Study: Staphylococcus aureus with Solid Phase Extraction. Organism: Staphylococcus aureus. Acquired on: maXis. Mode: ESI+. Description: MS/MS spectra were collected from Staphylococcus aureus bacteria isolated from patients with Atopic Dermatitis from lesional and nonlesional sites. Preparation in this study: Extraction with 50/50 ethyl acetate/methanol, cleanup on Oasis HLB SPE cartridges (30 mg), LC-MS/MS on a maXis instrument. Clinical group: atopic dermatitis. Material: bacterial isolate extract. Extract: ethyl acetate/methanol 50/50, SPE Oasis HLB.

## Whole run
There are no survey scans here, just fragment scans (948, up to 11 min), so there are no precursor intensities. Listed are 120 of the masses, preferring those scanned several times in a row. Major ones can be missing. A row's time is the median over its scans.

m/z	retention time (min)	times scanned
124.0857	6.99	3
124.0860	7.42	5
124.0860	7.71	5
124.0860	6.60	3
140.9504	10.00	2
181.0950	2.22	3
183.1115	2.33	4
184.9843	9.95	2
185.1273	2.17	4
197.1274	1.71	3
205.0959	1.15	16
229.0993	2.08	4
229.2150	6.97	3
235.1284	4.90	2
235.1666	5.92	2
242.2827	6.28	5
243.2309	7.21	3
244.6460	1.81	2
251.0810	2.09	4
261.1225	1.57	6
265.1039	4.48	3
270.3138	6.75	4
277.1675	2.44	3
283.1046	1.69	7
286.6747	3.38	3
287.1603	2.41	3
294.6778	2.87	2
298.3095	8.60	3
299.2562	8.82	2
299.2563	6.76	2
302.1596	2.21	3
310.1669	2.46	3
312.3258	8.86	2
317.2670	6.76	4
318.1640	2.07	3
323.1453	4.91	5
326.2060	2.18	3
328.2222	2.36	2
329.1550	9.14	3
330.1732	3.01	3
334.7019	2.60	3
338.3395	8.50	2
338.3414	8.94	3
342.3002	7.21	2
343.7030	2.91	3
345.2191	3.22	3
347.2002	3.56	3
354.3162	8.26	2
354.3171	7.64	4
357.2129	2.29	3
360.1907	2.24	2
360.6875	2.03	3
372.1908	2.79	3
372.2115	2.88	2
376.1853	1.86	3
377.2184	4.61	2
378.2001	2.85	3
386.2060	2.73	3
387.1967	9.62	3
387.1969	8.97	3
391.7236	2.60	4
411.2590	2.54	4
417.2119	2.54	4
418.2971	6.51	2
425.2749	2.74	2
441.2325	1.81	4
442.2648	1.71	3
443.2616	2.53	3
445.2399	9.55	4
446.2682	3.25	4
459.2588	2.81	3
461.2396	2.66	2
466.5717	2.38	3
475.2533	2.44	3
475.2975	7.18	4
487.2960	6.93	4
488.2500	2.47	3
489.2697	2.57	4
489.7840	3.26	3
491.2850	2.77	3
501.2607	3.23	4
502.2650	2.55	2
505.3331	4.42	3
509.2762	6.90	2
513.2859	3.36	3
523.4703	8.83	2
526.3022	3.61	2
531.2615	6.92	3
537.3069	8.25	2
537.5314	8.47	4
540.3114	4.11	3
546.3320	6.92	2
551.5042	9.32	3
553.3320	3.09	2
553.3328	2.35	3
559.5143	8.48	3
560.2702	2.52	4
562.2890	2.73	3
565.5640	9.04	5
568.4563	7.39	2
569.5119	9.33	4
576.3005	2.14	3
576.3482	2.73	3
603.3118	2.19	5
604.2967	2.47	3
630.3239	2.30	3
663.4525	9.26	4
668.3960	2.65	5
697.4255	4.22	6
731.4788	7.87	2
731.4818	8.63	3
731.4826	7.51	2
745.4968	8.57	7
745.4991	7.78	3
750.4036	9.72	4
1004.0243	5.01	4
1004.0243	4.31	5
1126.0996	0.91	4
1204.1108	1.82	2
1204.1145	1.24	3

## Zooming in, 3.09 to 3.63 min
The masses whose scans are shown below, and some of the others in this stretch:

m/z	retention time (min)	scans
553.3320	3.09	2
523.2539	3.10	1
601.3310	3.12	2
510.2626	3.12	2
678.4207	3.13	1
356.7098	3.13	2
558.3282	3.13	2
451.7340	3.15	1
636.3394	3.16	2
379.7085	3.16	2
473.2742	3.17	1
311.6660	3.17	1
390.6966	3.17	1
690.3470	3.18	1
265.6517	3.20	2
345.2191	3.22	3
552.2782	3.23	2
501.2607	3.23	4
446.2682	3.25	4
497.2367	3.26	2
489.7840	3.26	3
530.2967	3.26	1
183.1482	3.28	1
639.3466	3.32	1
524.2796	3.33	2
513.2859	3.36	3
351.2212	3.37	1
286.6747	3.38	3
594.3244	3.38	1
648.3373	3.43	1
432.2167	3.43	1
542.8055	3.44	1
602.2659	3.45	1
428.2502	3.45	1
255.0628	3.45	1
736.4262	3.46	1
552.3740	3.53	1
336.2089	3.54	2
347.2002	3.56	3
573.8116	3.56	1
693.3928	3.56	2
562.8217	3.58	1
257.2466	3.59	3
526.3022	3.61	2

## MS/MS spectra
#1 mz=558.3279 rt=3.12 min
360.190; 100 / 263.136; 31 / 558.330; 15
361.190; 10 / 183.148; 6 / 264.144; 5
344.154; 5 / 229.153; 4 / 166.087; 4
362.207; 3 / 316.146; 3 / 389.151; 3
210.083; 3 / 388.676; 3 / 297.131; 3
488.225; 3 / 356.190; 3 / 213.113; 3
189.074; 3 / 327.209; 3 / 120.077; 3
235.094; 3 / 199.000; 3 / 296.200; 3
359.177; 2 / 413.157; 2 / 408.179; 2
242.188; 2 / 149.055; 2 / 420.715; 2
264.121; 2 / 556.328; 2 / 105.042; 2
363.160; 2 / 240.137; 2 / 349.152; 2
Best ion formula, uncertain: C29H44N5O6+.
Assigned peaks:
- 344.154 C13H22N5O6+
- 229.153 C11H21N2O3+
- 183.148 C10H19N2O+

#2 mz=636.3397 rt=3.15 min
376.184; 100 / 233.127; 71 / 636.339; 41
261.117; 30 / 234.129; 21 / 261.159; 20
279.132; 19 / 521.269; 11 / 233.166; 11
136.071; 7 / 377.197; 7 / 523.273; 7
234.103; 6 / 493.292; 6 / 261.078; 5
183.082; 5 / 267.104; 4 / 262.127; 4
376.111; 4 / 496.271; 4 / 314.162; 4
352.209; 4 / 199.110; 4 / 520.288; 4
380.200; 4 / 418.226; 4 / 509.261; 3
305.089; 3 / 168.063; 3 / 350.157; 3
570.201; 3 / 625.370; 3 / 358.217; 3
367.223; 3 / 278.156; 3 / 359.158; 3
C34H46N5O7+; most likely C34H45N5O7 as [M+H]+. No structure assigned.
Assigned peaks:
- 636.339 C34H46N5O7+ precursor
- 521.269 C29H37N4O5+
- 279.132 C14H19N2O4+
- 261.159 C15H21N2O2+
- 261.117 C9H17N4O5+
- 261.078 C15H9N4O+
- 234.103 C15H12N3+
- 233.166 C14H21N2O+
- 233.127 C13H17N2O2+
- 136.071 C3H10N3O3+
Chance of each structure for C34H45N5O7 [M+H]+:
- CCC(C)C(NC(=O)C(N)Cc1ccccc1)C(=O)N1CCCC1C(=O)NC(Cc1ccc(O)cc1)C(=O)N1CCCC1C(=O)O (in silico) 12%
- CC(C)CC(NC(=O)C(N)Cc1ccccc1)C(=O)N1CCCC1C(=O)NC(Cc1ccc(O)cc1)C(=O)N1CCCC1C(=O)O (in silico) 3%
- something else 85%

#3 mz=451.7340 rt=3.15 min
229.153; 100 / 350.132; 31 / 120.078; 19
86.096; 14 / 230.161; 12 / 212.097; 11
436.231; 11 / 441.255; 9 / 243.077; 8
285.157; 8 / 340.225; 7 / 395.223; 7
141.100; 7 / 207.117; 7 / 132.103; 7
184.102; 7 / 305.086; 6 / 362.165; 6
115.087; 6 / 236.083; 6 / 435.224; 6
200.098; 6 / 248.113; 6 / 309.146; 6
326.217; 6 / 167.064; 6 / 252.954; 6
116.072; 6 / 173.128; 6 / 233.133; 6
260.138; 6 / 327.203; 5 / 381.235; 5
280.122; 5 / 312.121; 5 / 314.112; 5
Low-mass fragments fit 116.072 C5H10NO2+, 115.087 C5H11N2O+, 86.096 C5H12N+. Formula: undetermined. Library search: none.

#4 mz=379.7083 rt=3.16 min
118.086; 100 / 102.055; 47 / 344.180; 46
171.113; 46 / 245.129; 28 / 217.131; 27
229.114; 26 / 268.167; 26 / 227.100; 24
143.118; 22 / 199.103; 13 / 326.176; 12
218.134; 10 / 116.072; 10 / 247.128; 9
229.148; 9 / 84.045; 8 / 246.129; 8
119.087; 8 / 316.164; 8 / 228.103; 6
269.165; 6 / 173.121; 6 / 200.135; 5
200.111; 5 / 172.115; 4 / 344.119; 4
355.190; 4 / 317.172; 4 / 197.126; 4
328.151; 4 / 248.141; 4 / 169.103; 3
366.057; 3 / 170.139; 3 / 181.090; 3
Low-mass fragments fit 118.086 C5H12NO2+, 116.072 C5H10NO2+, 102.055 C4H8NO2+, 84.045 C4H6NO+. Formula: undetermined. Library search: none.

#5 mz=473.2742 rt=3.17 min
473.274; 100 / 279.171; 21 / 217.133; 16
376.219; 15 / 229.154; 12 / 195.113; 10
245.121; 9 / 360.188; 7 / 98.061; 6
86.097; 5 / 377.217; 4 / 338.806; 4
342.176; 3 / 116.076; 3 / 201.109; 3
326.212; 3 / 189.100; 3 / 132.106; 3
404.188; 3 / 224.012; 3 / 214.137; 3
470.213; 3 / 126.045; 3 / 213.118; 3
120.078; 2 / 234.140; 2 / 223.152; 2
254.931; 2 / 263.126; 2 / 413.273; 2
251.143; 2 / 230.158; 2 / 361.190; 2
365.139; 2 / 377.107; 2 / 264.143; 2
C25H37N4O5+; most likely C25H36N4O5 as [M+H]+. No structure assigned. Likely class: Polypeptides. This scan alone may not settle the call.
Assigned peaks:
- 473.274 C25H37N4O5+ precursor
- 376.219 C20H30N3O4+ (loss of C5H7NO)
- 360.188 C19H26N3O4+
- 326.212 C21H28NO2+
- 263.126 C15H19O4+
- 251.143 C18H19O+
- 245.121 C9H17N4O4+
- 229.154 C11H21N2O3+
- 217.133 C13H17N2O+
- 213.118 C5H17N4O5+
- 195.113 C10H15N2O2+
- 189.100 C11H13N2O+
- 98.061 C5H8NO+
- 86.097 C5H12N+
Chance of each structure for C25H36N4O5 [M+H]+:
- CCC(C)C(NC(=O)C1CCCN1C(=O)C(Cc1ccccc1)NC(=O)C1CCCN1)C(=O)O (in silico) 17%
- CC(C)CC(NC(=O)C1CCCN1C(=O)C(Cc1ccccc1)NC(=O)C1CCCN1)C(=O)O (in silico) 3%
- something else 80%

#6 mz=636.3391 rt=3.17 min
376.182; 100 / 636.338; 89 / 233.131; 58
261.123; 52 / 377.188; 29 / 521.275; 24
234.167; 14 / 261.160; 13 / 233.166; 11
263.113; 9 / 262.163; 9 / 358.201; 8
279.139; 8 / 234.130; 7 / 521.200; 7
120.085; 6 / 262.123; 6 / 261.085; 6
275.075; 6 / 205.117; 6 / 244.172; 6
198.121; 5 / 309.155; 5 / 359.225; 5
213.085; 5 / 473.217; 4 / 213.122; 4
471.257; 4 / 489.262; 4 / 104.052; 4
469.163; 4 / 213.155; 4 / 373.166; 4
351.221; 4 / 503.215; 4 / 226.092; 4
C34H46N5O7+; most likely C34H45N5O7 as [M+H]+. No structure assigned.
Assigned peaks:
- 636.338 C34H46N5O7+ precursor
- 521.275 C29H37N4O5+
- 521.200 C27H29N4O7+
- 503.215 C29H31N2O6+
- 351.221 C14H31N4O6+
- 279.139 C19H19O2+
- 275.075 C12H11N4O4+
- 262.123 C18H16NO+
- 261.123 C14H17N2O3+
- 234.167 C11H24NO4+
- 234.130 C10H20NO5+
- 233.166 C14H21N2O+
- 233.131 C18H17+
- 213.122 C10H17N2O3+
- 213.085 C9H13N2O4+
- 205.117 C8H17N2O4+
Chance of each structure for C34H45N5O7 [M+H]+:
- CCC(C)C(NC(=O)C(N)Cc1ccccc1)C(=O)N1CCCC1C(=O)NC(Cc1ccc(O)cc1)C(=O)N1CCCC1C(=O)O (in silico) 12%
- CC(C)CC(NC(=O)C(N)Cc1ccccc1)C(=O)N1CCCC1C(=O)NC(Cc1ccc(O)cc1)C(=O)N1CCCC1C(=O)O (in silico) 3%
- something else 85%

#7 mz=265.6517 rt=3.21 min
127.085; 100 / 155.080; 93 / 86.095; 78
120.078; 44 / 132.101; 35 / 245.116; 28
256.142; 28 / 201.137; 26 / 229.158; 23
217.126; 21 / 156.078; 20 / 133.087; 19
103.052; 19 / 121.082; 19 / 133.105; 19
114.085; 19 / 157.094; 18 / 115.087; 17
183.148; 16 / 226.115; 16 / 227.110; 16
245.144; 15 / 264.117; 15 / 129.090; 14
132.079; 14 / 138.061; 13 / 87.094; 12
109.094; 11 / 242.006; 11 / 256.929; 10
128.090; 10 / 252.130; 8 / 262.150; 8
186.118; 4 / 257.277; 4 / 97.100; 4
Formula: undetermined. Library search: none.

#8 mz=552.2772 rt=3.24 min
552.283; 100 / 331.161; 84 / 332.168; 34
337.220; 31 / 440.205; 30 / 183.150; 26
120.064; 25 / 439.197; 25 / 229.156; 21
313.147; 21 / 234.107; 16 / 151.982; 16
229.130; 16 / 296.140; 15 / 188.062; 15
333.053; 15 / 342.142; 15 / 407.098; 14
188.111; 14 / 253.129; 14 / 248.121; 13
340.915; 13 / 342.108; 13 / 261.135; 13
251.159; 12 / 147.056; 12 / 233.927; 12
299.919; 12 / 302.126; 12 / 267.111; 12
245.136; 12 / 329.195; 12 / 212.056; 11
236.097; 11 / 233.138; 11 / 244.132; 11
C27H39N5NaO6+; most likely C27H39N5O6 as [M+Na]+. No structure assigned. This scan alone may not settle the call.
Assigned peaks:
- 552.283 C27H39N5NaO6+ precursor
- 183.150 C10H19N2O+
- 147.056 C8H7N2O+
- 120.064 C4H10NO3+
Chance of each structure for C27H39N5O6 [M+Na]+:
- CCC(C)C(NC(=O)C1CCCN1C(=O)C(Cc1ccccc1)NC(=O)C1CCCN1C(=O)CN)C(=O)O 35%
- CC(C)CC(NC(=O)C1CCCN1C(=O)C(Cc1ccccc1)NC(=O)C1CCCN1C(=O)CN)C(=O)O 8%
- something else 57%

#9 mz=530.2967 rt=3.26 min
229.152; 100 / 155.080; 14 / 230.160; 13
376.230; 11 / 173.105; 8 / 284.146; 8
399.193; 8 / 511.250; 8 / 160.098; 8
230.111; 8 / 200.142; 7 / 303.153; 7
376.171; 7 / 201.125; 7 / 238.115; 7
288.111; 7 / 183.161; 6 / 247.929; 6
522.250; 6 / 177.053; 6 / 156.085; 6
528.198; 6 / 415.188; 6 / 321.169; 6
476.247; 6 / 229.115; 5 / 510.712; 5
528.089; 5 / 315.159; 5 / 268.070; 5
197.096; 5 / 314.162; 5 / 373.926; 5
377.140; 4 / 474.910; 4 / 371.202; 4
Appears at about the same time as scan 8, and together they fit one molecule, C27H39N5O6, as [M+Na]+ there and [M+H]+ here. Tentatively CCC(C)C(NC(=O)C1CCCN1C(=O)CNC(=O)C1CCCN1C(=O)C(N)Cc1ccccc1)C(=O)O or a related isomer (C27H39N5O6, [M+H]+). This scan alone may not settle the call.
Assigned peaks:
- 476.247 C23H34N5O6+ (loss of C4H6)
- 377.140 C17H21N4O6+
- 376.171 C20H26NO6+
- 315.159 C19H23O4+
- 314.162 C16H20N5O2+
- 303.153 C13H23N2O6+
- 230.160 C9H20N5O2+
- 229.115 C5H17N4O6+
- 200.142 C14H18N+
- 197.096 C14H13O+
- 177.053 C10H9O3+
- 173.105 C11H13N2+
- 160.098 C7H14NO3+
Chance of each structure for C27H39N5O6 [M+H]+:
- CCC(C)C(NC(=O)C1CCCN1C(=O)CNC(=O)C1CCCN1C(=O)C(N)Cc1ccccc1)C(=O)O 33%
- CC(C)CC(NC(=O)C1CCCN1C(=O)CNC(=O)C1CCCN1C(=O)C(N)Cc1ccccc1)C(=O)O (in silico) 7%
- CCC(C)C(NC(=O)C1CCCN1C(=O)C(Cc1ccccc1)NC(=O)C1CCCN1C(=O)CN)C(=O)O 3%
- something else 57%

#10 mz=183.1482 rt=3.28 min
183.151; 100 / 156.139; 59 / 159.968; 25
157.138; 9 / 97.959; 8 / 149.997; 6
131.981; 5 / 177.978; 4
C10H19N2O+; most likely C10H18N2O as [M+H]+. No structure assigned. This scan alone may not settle the call.
Assigned peaks:
- 156.139 C9H18NO+ (loss of HCN)

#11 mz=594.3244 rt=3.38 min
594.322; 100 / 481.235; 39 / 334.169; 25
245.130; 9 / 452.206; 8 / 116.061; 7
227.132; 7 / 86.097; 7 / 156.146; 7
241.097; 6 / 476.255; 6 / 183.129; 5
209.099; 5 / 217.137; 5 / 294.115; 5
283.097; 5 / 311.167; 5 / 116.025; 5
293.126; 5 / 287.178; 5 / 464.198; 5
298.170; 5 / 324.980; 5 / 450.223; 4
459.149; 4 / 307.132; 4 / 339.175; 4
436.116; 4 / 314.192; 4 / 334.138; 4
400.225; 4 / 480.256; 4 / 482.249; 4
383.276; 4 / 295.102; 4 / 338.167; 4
Tentatively CC(C)CC(NC(=O)C(Cc1ccccc1)NC(=O)C1CCCN1C(=O)C1CCCN1C(=O)C(N)C(C)C)C(=O)O or a related isomer (C30H45N5O6, [M+Na]+). This ion alone may not settle the call.
Assigned peaks:
- 594.322 C30H45N5NaO6+ precursor
- 464.198 C25H31NNaO6+
- 227.132 C6H19N4O5+
- 86.097 C5H12N+

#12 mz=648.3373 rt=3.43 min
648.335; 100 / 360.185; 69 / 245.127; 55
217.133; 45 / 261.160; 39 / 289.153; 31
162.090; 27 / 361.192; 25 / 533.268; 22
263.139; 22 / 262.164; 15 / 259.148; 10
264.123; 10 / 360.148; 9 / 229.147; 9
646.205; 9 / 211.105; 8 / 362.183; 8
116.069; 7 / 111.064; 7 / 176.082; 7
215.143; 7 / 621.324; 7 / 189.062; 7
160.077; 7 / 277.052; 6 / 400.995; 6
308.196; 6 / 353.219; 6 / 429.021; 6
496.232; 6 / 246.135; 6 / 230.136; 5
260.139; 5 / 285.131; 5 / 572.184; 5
C35H46N5O7+; most likely C35H45N5O7 as [M+H]+. No structure assigned. This scan alone may not settle the call.
Assigned peaks:
- 648.335 C35H46N5O7+ precursor
- 621.324 C34H45N4O7+ (loss of HCN)
- 496.232 C28H34NO7+
- 360.185 C14H26N5O6+
- 360.148 C13H22N5O7+
- 289.153 C16H21N2O3+
- 263.139 C14H19N2O3+
- 260.139 C14H18N3O2+
- 259.148 C20H19+
- 245.127 C14H17N2O2+
- 217.133 C13H17N2O+
- 215.143 C15H19O+
- 176.082 C9H10N3O+
- 162.090 C10H12NO+
- 116.069 C5H10NO2+

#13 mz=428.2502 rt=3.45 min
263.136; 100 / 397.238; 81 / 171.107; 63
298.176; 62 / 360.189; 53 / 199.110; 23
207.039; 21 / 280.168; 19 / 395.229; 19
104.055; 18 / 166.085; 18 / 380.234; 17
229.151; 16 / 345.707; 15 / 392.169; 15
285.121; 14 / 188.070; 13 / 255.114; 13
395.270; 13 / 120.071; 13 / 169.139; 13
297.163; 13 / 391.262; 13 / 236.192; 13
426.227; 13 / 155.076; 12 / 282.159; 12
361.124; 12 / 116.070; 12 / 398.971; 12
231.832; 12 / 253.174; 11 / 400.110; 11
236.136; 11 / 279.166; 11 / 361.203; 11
Neutral losses: C5H8 to 360.189. Low-mass fragments fit 116.070 C5H10NO2+. Formula: undetermined. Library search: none.

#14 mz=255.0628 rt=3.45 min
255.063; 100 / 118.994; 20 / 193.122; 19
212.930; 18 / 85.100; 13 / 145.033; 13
Composition C15H11O4+; not identified further. This scan alone may not settle the call.

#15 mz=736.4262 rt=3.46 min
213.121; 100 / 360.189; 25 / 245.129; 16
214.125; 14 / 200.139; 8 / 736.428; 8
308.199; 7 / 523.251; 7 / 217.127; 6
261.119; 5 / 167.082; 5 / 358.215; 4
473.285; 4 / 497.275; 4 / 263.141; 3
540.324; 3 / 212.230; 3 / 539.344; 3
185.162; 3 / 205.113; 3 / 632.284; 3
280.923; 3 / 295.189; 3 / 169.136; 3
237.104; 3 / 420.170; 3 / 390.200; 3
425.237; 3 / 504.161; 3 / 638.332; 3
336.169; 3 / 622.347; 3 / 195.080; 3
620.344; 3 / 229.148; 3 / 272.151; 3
Formula: undetermined. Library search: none.

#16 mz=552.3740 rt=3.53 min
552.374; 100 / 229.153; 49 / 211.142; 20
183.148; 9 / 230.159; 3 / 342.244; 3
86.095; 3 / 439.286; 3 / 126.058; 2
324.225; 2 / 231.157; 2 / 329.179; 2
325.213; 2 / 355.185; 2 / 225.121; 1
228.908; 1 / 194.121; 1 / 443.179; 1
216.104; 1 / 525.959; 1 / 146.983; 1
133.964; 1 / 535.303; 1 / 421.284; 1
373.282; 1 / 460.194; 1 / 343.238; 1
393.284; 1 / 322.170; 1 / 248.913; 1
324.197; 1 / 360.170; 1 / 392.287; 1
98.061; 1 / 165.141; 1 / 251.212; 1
C28H50N5O6+; most likely C28H49N5O6 as [M+H]+. No structure assigned.
Assigned peaks:
- 552.374 C28H50N5O6+ precursor
- 439.286 C22H39N4O5+
- 342.244 C22H32NO2+
- 229.153 C11H21N2O3+
- 211.142 C11H19N2O2+
- 183.148 C10H19N2O+
- 86.095 C5H12N+
Chance of each structure for C28H49N5O6 [M+H]+:
- CC(C)CC(N)C(=O)N1CCCC1C(=O)NC(CC(C)C)C(=O)N1CCCC1C(=O)NC(CC(C)C)C(=O)O 33%
- CCC(C)C(N)C(=O)N1CCCC1C(=O)NC(C(=O)N1CCCC1C(=O)NC(C(=O)O)C(C)CC)C(C)CC (in silico) 10%
- something else 57%

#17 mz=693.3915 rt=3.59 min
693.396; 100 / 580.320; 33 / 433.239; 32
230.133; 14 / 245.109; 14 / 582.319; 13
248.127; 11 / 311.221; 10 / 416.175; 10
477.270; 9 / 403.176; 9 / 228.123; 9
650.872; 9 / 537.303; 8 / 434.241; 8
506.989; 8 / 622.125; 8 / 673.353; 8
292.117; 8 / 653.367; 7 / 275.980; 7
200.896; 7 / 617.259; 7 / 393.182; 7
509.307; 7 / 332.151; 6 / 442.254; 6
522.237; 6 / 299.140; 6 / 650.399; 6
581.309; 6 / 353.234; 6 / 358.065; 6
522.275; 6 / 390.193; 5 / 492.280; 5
C35H54N6NaO7+; most likely C35H54N6O7 as [M+Na]+. No structure assigned. This ion alone may not settle the call.
Assigned peaks:
- 693.396 C35H54N6NaO7+ precursor
- 416.175 C19H27N3NaO6+

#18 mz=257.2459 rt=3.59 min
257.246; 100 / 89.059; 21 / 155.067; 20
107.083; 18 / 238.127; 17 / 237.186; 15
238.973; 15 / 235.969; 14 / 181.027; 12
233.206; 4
Best ion formula, uncertain: C16H33O2+.

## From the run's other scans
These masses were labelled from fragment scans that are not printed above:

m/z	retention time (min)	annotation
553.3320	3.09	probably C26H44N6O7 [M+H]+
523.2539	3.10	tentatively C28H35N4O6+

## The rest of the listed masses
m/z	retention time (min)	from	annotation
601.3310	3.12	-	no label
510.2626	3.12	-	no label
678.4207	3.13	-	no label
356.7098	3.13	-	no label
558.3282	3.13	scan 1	tentatively C29H44N5O6+
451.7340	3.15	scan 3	no label
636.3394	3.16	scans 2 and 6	probably C34H45N5O7 [M+H]+
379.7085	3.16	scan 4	no label
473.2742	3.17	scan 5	probably C25H36N4O5 [M+H]+
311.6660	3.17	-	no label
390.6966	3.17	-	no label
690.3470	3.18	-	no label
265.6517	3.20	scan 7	no label
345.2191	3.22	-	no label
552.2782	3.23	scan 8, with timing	probably [M+Na]+ of the molecule that gives 530.2967 (C27H39N5O6)
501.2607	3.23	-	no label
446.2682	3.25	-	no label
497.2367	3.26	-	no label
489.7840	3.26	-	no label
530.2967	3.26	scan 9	tentatively CCC(C)C(NC(=O)C1CCCN1C(=O)CNC(=O)C1CCCN1C(=O)C(N)Cc1ccccc1)C(=O)O or an isomer, C27H39N5O6 [M+H]+
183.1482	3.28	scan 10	probably C10H18N2O [M+H]+
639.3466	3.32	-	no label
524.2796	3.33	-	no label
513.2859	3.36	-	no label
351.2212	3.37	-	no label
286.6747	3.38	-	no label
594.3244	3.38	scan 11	tentatively CC(C)CC(NC(=O)C(Cc1ccccc1)NC(=O)C1CCCN1C(=O)C1CCCN1C(=O)C(N)C(C)C)C(=O)O or an isomer, C30H45N5O6 [M+Na]+
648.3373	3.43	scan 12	probably C35H45N5O7 [M+H]+
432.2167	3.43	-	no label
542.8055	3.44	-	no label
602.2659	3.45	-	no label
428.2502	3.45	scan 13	no label
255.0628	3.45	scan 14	probably C15H11O4+
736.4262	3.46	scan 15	no label
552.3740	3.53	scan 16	probably C28H49N5O6 [M+H]+
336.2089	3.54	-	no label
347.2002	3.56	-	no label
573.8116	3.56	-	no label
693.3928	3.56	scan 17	probably C35H54N6O7 [M+Na]+
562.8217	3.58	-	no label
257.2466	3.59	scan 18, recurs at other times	tentatively C16H33O2+ (perhaps background, or a peak's tail)
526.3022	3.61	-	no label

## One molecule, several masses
- At 3.26 min, 2 masses probably come from one molecule, tentatively CCC(C)C(NC(=O)C1CCCN1C(=O)CNC(=O)C1CCCN1C(=O)C(N)Cc1ccccc1)C(=O)O or an isomer (C27H39N5O6): 530.2967 [M+H]+ and 552.2782 [M+Na]+.